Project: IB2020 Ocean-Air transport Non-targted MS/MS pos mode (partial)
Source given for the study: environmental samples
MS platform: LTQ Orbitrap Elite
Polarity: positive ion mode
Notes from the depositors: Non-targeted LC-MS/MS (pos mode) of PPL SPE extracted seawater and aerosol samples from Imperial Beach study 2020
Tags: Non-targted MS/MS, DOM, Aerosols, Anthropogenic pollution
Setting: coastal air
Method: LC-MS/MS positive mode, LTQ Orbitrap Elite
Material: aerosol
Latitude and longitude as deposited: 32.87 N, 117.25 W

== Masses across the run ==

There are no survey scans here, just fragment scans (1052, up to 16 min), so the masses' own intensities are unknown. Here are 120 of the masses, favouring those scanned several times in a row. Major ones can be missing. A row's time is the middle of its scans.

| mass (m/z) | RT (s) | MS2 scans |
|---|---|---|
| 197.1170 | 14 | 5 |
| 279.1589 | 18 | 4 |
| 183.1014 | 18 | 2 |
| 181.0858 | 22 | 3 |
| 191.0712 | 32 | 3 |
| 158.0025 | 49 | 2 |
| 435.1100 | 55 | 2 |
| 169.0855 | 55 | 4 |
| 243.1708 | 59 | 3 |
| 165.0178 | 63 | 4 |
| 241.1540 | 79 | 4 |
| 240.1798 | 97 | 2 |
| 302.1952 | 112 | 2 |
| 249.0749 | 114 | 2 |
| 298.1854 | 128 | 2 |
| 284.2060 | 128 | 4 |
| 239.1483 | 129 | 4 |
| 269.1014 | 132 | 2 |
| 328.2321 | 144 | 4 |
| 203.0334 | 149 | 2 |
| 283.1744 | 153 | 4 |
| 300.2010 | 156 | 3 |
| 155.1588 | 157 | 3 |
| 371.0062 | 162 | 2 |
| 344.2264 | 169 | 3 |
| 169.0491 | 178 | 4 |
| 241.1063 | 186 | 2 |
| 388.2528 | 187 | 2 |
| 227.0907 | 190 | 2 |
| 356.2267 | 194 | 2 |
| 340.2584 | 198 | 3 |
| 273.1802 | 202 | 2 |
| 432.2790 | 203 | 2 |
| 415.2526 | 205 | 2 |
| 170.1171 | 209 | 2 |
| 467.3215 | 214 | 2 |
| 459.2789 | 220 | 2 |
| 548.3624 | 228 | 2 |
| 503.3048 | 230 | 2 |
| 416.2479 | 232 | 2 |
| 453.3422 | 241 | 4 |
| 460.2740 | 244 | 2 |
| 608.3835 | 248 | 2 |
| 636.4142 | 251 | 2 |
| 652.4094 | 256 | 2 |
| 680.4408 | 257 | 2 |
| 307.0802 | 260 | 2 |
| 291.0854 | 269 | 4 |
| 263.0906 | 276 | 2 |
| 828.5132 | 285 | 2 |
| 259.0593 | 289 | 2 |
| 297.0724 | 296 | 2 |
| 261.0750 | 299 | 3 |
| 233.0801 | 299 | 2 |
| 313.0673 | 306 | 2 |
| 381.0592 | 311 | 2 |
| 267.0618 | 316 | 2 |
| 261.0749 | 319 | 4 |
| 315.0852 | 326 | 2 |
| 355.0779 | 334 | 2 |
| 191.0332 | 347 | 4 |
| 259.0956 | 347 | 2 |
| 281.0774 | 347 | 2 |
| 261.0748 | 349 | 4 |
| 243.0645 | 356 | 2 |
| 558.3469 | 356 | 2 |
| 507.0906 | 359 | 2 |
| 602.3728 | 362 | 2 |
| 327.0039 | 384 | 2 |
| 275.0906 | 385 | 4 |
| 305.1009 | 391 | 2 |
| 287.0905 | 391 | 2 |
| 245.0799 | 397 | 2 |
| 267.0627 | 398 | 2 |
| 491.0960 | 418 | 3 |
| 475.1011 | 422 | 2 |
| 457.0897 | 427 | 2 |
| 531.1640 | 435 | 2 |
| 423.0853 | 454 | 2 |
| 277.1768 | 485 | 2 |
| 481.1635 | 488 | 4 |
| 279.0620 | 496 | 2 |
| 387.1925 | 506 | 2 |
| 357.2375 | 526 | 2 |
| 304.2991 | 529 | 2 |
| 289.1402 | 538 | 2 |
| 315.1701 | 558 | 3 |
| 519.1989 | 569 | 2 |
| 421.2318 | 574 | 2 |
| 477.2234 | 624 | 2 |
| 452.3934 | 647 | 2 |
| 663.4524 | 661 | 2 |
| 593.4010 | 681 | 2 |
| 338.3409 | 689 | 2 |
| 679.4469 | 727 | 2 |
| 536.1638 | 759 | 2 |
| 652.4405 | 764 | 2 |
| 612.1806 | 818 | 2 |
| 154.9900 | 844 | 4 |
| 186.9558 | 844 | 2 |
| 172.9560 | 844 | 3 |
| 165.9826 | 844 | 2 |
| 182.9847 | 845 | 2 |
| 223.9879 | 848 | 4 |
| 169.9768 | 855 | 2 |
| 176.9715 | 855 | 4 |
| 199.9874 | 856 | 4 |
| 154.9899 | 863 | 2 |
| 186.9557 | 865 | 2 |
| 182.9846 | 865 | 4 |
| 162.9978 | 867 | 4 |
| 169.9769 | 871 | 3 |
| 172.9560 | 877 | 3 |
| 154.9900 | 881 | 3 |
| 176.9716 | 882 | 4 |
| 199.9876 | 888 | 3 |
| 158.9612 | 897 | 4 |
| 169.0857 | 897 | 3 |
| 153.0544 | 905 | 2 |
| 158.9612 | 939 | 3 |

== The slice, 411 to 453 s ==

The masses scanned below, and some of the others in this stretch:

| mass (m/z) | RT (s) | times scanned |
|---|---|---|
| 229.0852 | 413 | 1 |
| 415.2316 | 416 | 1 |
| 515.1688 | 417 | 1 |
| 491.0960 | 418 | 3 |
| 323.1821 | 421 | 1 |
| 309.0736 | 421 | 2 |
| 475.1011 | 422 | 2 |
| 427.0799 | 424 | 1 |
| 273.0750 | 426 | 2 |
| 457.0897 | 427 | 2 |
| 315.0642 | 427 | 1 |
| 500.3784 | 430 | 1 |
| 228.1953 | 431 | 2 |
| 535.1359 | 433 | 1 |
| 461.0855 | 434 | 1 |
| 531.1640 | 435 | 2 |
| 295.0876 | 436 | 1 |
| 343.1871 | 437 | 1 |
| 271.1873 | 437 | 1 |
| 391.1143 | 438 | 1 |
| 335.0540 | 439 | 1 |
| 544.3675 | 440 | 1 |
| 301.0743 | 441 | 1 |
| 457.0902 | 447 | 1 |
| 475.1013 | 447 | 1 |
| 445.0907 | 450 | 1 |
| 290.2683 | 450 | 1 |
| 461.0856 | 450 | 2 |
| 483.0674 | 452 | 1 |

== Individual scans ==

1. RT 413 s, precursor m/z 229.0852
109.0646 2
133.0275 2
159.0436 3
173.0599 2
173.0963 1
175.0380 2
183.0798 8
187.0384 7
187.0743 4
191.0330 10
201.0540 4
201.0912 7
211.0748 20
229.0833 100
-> Precursor loses H2O to 211.0748, CO to 201.0912, C3H6 to 187.0384, CH2O2 to 183.0798. Fragments with one fitting formula: 109.0646 C7H9O+. Formula: undetermined. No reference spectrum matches.

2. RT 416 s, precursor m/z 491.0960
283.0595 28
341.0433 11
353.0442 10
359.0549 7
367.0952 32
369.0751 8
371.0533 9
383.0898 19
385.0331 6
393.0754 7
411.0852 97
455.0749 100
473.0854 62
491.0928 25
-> Composition C26H19O10+; not identified further. (p = 0.93).
Peak formulas, by exact mass: 491.0928 C26H19O10+ (precursor); 473.0854 C26H17O9+ loss of H2O; 455.0749 C26H15O8+ loss of 2 H2O; 411.0852 C25H15O6+ loss of CH4O4; 393.0754 C25H13O5+; 383.0898 C24H15O5+; 369.0751 C23H13O5+; 367.0952 C24H15O4+; 283.0595 C16H11O5+

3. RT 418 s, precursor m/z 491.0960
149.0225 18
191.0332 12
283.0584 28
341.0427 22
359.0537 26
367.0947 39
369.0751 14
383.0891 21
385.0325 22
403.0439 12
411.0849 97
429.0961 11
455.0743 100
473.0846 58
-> Composition C26H19O10+; not identified further. (p = 0.93).
Peak formulas, by exact mass: 473.0846 C26H17O9+ loss of H2O; 455.0743 C26H15O8+ loss of 2 H2O; 429.0961 C25H17O7+ loss of CH2O3; 411.0849 C25H15O6+ loss of CH4O4; 383.0891 C24H15O5+; 369.0751 C23H13O5+; 367.0947 C24H15O4+; 359.0537 C21H11O6+; 283.0584 C16H11O5+; 191.0332 C10H7O4+; 149.0225 C8H5O3+

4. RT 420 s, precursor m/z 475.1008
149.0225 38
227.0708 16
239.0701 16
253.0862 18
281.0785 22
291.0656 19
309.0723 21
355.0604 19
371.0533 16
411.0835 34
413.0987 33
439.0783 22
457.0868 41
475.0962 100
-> Precursor loses 2 H2O to 439.0783, CH2O2 + H2O to 411.0835. Formula: undetermined. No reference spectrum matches.

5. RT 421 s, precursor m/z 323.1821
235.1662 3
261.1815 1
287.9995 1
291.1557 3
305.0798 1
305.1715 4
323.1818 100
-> Likely formula C16H28O5 ([M+Na]+, ion C16H28NaO5+). (p = 0.98).
Peak formulas, by exact mass: 323.1818 C16H28NaO5+ (precursor); 305.1715 C16H26NaO4+ loss of H2O; 291.1557 C15H24NaO4+ loss of CH4O; 261.1815 C15H26NaO2+ loss of CH2O3; 235.1662 C13H24NaO2+ loss of C3H4O3

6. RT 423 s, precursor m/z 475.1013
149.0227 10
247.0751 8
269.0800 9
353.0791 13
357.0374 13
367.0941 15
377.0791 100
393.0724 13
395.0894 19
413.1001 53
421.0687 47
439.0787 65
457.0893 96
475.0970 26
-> Likely formula C26H18O9 ([M+H]+, ion C26H19O9+). (p = 0.72).
Peak formulas, by exact mass: 475.0970 C26H19O9+ (precursor); 457.0893 C26H17O8+ loss of H2O; 439.0787 C26H15O7+ loss of 2 H2O; 413.1001 C25H17O6+ loss of CH2O3; 395.0894 C25H15O5+ loss of CH4O4; 377.0791 C25H13O4+; 367.0941 C24H15O4+; 353.0791 C23H13O4+; 269.0800 C16H13O4+; 247.0751 C17H11O2+; 149.0227 C8H5O3+

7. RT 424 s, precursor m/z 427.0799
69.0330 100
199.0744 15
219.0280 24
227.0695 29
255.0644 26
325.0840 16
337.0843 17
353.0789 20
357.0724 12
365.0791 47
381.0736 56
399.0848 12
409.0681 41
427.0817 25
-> Composition C25H15O7+; not identified further. (p = 0.99).
Peak formulas, by exact mass: 427.0817 C25H15O7+ (precursor); 409.0681 C25H13O6+ loss of H2O; 399.0848 C24H15O6+ loss of CO; 381.0736 C24H13O5+ loss of CH2O2; 365.0791 C24H13O4+ loss of CH2O3; 353.0789 C23H13O4+ loss of C2H2O3; 337.0843 C23H13O3+ loss of C2H2O4; 325.0840 C22H13O3+; 219.0280 C11H7O5+

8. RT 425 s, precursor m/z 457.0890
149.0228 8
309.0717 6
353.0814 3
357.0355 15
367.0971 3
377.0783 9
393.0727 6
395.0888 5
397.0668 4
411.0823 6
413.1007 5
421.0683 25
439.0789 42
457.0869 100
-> Elutes with scan 6, and together they fit one molecule, C26H18O9, as [M+H]+ there and [M+H-H2O]+ here. Going by this scan only: Precursor loses H2O to 439.0789, 2 H2O to 421.0683, CH2O2 to 411.0823, CH2O2 + H2O to 393.0727. Formula: undetermined. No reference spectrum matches.

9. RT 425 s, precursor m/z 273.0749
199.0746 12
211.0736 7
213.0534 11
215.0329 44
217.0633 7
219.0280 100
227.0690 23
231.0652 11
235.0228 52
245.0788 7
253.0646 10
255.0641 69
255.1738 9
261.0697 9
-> Likely formula C15H12O5 ([M+H]+, ion C15H13O5+). (p = 0.85).
Peak formulas, by exact mass: 255.0641 C15H11O4+ loss of H2O; 231.0652 C13H11O4+ loss of C2H2O; 227.0690 C14H11O3+ loss of CH2O2; 219.0280 C11H7O5+ loss of C4H6; 215.0329 C12H7O4+ loss of C3H6O; 213.0534 C13H9O3+ loss of C2H4O2; 211.0736 C14H11O2+ loss of CH2O3; 199.0746 C13H11O2+ loss of C2H2O3

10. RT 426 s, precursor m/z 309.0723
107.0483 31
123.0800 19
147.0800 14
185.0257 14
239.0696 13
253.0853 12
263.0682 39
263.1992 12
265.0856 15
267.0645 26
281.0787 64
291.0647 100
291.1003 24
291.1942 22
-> Fragments with one fitting formula: 123.0800 C8H11O+, 107.0483 C7H7O+. Formula: undetermined. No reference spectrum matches.

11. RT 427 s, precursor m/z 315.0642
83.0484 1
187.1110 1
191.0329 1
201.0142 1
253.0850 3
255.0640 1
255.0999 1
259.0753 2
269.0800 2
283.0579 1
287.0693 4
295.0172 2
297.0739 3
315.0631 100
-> Best ion formula, uncertain: C20H11O4+.

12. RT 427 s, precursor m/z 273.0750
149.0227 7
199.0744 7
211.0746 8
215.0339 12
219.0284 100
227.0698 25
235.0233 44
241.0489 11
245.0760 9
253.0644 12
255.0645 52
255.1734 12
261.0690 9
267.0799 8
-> Likely formula C15H12O5 ([M+H]+, ion C15H13O5+). (p = 0.83).
Peak formulas, by exact mass: 255.0645 C15H11O4+ loss of H2O; 241.0489 C14H9O4+ loss of CH4O; 227.0698 C14H11O3+ loss of CH2O2; 219.0284 C11H7O5+ loss of C4H6; 215.0339 C12H7O4+ loss of C3H6O; 211.0746 C14H11O2+ loss of CH2O3; 199.0744 C13H11O2+ loss of C2H2O3; 149.0227 C8H5O3+

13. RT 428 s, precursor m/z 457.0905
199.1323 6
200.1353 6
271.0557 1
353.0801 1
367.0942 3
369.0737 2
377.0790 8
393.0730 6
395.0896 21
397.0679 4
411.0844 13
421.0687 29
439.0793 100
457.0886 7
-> Appears at about the same time as scan 6, and together they fit one molecule, C26H18O9, as [M+H]+ there and [M+H-H2O]+ here. So this ion is probably C26H17O8+.
Peak formulas, by exact mass: 457.0886 C26H17O8+ (precursor); 439.0793 C26H15O7+ loss of H2O; 411.0844 C25H15O6+ loss of CH2O2; 397.0679 C24H13O6+ loss of C2H4O2; 395.0896 C25H15O5+ loss of CH2O3; 393.0730 C25H13O5+ loss of CH2O2 + H2O; 377.0790 C25H13O4+ loss of CH4O4

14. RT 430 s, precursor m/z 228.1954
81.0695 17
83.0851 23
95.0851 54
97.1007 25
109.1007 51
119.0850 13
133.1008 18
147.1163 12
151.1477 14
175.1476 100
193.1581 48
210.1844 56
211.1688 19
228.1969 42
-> Composition C13H26NO2+; not identified further. (p = 1.00). Likely class: Fatty Acyls.
Peak formulas, by exact mass: 228.1969 C13H26NO2+ (precursor); 211.1688 C13H23O2+ loss of NH3; 210.1844 C13H24NO+ loss of H2O; 193.1581 C13H21O+ loss of H2O + NH3; 175.1476 C13H19+ loss of 2 H2O + NH3; 151.1477 C11H19+ loss of C2H7NO2; 147.1163 C11H15+; 133.1008 C10H13+; 119.0850 C9H11+; 109.1007 C8H13+; 97.1007 C7H13+; 95.0851 C7H11+; 83.0851 C6H11+; 81.0695 C6H9+

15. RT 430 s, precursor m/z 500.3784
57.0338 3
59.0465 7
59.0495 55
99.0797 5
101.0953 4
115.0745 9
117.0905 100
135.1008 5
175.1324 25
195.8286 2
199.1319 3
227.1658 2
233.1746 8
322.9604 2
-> [M+NH4]+ of C24H50O9, probably PPG (8), CC(O)COC(C)COC(C)COC(C)COC(C)COC(C)COC(C)COC(C)CO. (p = 0.85). Likely class: Organooxygen compounds.
Chance of each structure for C24H50O9 [M+NH4]+: 0.85 PPG (8), CC(O)COC(C)COC(C)COC(C)COC(C)COC(C)COC(C)COC(C)CO; 0.15 other
Peak formulas, by exact mass: 233.1746 C12H25O4+; 175.1324 C9H19O3+; 135.1008 C6H15O3+; 117.0905 C6H13O2+; 115.0745 C6H11O2+; 101.0953 C6H13O+; 99.0797 C6H11O+; 59.0495 C3H7O+

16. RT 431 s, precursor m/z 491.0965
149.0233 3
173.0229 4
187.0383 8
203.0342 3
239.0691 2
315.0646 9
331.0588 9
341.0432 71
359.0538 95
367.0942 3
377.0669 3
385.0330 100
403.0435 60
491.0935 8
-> Best ion formula, uncertain: C26H19O10+. (p = 0.60).
Peak formulas, by exact mass: 491.0935 C26H19O10+ (precursor); 359.0538 C21H11O6+; 331.0588 C20H11O5+; 315.0646 C20H11O4+; 187.0383 C11H7O3+

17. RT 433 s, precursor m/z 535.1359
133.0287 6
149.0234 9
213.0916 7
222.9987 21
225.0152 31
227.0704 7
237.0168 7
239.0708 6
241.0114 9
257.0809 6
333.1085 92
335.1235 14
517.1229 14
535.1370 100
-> Formula: undetermined. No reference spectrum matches.

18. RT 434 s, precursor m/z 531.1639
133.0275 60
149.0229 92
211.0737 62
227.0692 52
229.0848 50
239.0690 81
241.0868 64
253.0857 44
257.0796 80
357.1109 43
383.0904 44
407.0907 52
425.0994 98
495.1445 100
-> Best ion formula, uncertain: C30H27O9+. (p = 0.65).
Peak formulas, by exact mass: 425.0994 C26H17O6+; 383.0904 C24H15O5+; 357.1109 C23H17O4+; 257.0796 C15H13O4+; 253.0857 C16H13O3+; 239.0690 C15H11O3+; 229.0848 C14H13O3+; 227.0692 C14H11O3+; 211.0737 C14H11O2+; 149.0229 C8H5O3+; 133.0275 C8H5O2+

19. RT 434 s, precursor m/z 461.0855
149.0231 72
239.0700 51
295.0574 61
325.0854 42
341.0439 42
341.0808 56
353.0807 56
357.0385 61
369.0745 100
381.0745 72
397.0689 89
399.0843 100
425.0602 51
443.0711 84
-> Likely formula C25H16O9 ([M+H]+, ion C25H17O9+). (p = 0.83).
Chance of each structure for C25H16O9 [M+H]+: 0.12 O=C(O)C=CC=CC1=C(c2ccccc2C(=O)O)C(=O)C(O)=C(c2ccccc2C(=O)O)C1=O; 0.88 other
Peak formulas, by exact mass: 399.0843 C24H15O6+ loss of CH2O3; 397.0689 C24H13O6+ loss of CH2O2 + H2O; 381.0745 C24H13O5+ loss of CH4O4; 369.0745 C23H13O5+ loss of C2H4O4; 325.0854 C22H13O3+; 239.0700 C15H11O3+; 149.0231 C8H5O3+

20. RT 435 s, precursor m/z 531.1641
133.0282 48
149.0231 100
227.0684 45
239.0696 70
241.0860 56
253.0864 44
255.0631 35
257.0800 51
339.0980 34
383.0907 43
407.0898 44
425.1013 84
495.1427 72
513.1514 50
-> Best ion formula, uncertain: C30H27O9+. (p = 0.65).
Peak formulas, by exact mass: 513.1514 C30H25O8+ loss of H2O; 495.1427 C30H23O7+ loss of 2 H2O; 425.1013 C26H17O6+; 383.0907 C24H15O5+; 257.0800 C15H13O4+; 239.0696 C15H11O3+; 227.0684 C14H11O3+; 149.0231 C8H5O3+; 133.0282 C8H5O2+

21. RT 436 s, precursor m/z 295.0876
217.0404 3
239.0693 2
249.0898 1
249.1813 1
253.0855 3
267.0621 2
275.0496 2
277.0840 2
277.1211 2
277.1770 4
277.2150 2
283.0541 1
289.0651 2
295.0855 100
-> Precursor loses C6H6 to 217.0404. Formula: undetermined. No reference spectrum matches.

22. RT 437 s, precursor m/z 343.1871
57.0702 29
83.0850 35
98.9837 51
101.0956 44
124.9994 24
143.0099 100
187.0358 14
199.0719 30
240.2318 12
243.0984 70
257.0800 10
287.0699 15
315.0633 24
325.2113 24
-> Tentatively bis(2-butoxyethyl) 2-hydroxyethyl phosphate, CCCCOCCOP(=O)(OCCO)OCCOCCCC or a related isomer (C14H31O7P, [M+H]+). (p = 0.52). Likely class: Organic phosphoric acids and derivatives.
Chance of each structure for C14H31O7P [M+H]+: 0.39 bis(2-butoxyethyl) 2-hydroxyethyl phosphate, CCCCOCCOP(=O)(OCCO)OCCOCCCC; 0.04 CCCCOCCOCCOP(=O)(O)OCCOCCCC (in silico); 0.57 other
Peak formulas, by exact mass: 243.0984 C8H20O6P+; 199.0719 C6H16O5P+; 187.0358 C4H12O6P+; 143.0099 C2H8O5P+; 124.9994 C2H6O4P+; 101.0956 C6H13O+; 98.9837 H4O4P+; 83.0850 C6H11+; 57.0702 C4H9+

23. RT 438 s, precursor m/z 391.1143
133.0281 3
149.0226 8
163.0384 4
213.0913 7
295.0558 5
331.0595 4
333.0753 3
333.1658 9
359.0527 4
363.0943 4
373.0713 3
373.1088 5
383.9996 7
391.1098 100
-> Formula: undetermined. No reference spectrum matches.

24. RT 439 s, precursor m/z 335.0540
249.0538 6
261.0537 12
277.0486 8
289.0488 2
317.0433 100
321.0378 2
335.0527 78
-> Composition C19H11O6+; not identified further. (p = 1.00).
Peak formulas, by exact mass: 335.0527 C19H11O6+ (precursor); 277.0486 C17H9O4+ loss of C2H2O2; 261.0537 C17H9O3+ loss of C2H2O3; 249.0538 C16H9O3+ loss of C3H2O3

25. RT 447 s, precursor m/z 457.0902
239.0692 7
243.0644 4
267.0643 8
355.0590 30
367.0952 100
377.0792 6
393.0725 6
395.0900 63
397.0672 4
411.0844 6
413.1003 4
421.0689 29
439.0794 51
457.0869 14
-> Likely formula C26H16O8 ([M+H]+, ion C26H17O8+). (p = 0.84).
Peak formulas, by exact mass: 457.0869 C26H17O8+ (precursor); 439.0794 C26H15O7+ loss of H2O; 413.1003 C25H17O6+ loss of CO2; 411.0844 C25H15O6+ loss of CH2O2; 395.0900 C25H15O5+ loss of CH2O3; 377.0792 C25H13O4+ loss of CH4O4; 367.0952 C24H15O4+ loss of C2H2O4; 267.0643 C16H11O4+; 243.0644 C14H11O4+; 239.0692 C15H11O3+

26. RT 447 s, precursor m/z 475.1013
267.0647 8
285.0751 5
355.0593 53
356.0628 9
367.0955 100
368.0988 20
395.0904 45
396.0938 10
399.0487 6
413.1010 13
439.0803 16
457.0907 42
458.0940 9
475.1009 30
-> Composition C26H19O9+; not identified further. (p = 0.97).
Peak formulas, by exact mass: 475.1009 C26H19O9+ (precursor); 457.0907 C26H17O8+ loss of H2O; 439.0803 C26H15O7+ loss of 2 H2O; 413.1010 C25H17O6+ loss of CH2O3; 395.0904 C25H15O5+ loss of CH4O4; 367.0955 C24H15O4+; 285.0751 C16H13O5+; 267.0647 C16H11O4+

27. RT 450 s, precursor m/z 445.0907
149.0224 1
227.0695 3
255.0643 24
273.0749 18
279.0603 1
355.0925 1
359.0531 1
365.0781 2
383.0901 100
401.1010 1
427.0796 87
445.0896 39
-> Composition C25H17O8+; not identified further. (p = 0.93).
Peak formulas, by exact mass: 445.0896 C25H17O8+ (precursor); 427.0796 C25H15O7+ loss of H2O; 383.0901 C24H15O5+ loss of CH2O3; 255.0643 C15H11O4+

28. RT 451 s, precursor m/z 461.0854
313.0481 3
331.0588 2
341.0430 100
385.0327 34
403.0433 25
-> Tentative formulas, best first: C25H17O9+, score 0.87. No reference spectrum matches.

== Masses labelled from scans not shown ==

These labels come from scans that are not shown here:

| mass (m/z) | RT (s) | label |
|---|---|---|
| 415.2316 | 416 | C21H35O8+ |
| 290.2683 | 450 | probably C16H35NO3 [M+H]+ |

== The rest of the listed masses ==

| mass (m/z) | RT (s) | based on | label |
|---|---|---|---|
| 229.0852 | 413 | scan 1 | no label |
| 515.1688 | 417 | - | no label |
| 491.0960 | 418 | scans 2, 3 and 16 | C26H19O10+ |
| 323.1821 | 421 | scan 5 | probably C16H28O5 [M+Na]+ |
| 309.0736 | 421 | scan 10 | no label |
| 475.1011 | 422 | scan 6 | probably C26H18O9 [M+H]+ |
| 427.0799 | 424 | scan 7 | C25H15O7+ |
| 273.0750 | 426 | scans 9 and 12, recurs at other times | probably C15H12O5 [M+H]+ (perhaps background, or a peak's tail) |
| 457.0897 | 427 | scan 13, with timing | probably [M+H-H2O]+ of the molecule that gives 475.1011 (C26H18O9) |
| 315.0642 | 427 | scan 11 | tentatively C20H11O4+ |
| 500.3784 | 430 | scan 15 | likely PPG (8), C24H50O9 [M+NH4]+, usually a lab contaminant |
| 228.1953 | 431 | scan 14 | C13H26NO2+ |
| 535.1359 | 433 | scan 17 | no label |
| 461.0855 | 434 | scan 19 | probably C25H16O9 [M+H]+ |
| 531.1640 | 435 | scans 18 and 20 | tentatively C30H27O9+ |
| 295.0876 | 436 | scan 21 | no label |
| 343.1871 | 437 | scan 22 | tentatively bis(2-butoxyethyl) 2-hydroxyethyl phosphate or an isomer, C14H31O7P [M+H]+, usually a lab contaminant |
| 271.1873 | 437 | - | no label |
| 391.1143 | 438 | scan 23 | no label |
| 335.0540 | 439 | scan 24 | C19H11O6+ |
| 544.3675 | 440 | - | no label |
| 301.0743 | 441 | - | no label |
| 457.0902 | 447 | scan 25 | probably C26H16O8 [M+H]+ |
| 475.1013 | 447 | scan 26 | C26H19O9+ |
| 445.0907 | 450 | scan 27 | C25H17O8+ |
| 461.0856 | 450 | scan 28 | no label |
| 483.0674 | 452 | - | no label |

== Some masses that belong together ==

- At 422 s, 2 masses probably come from one molecule, C26H18O9: 475.1011 [M+H]+ and 457.0897 [M+H-H2O]+.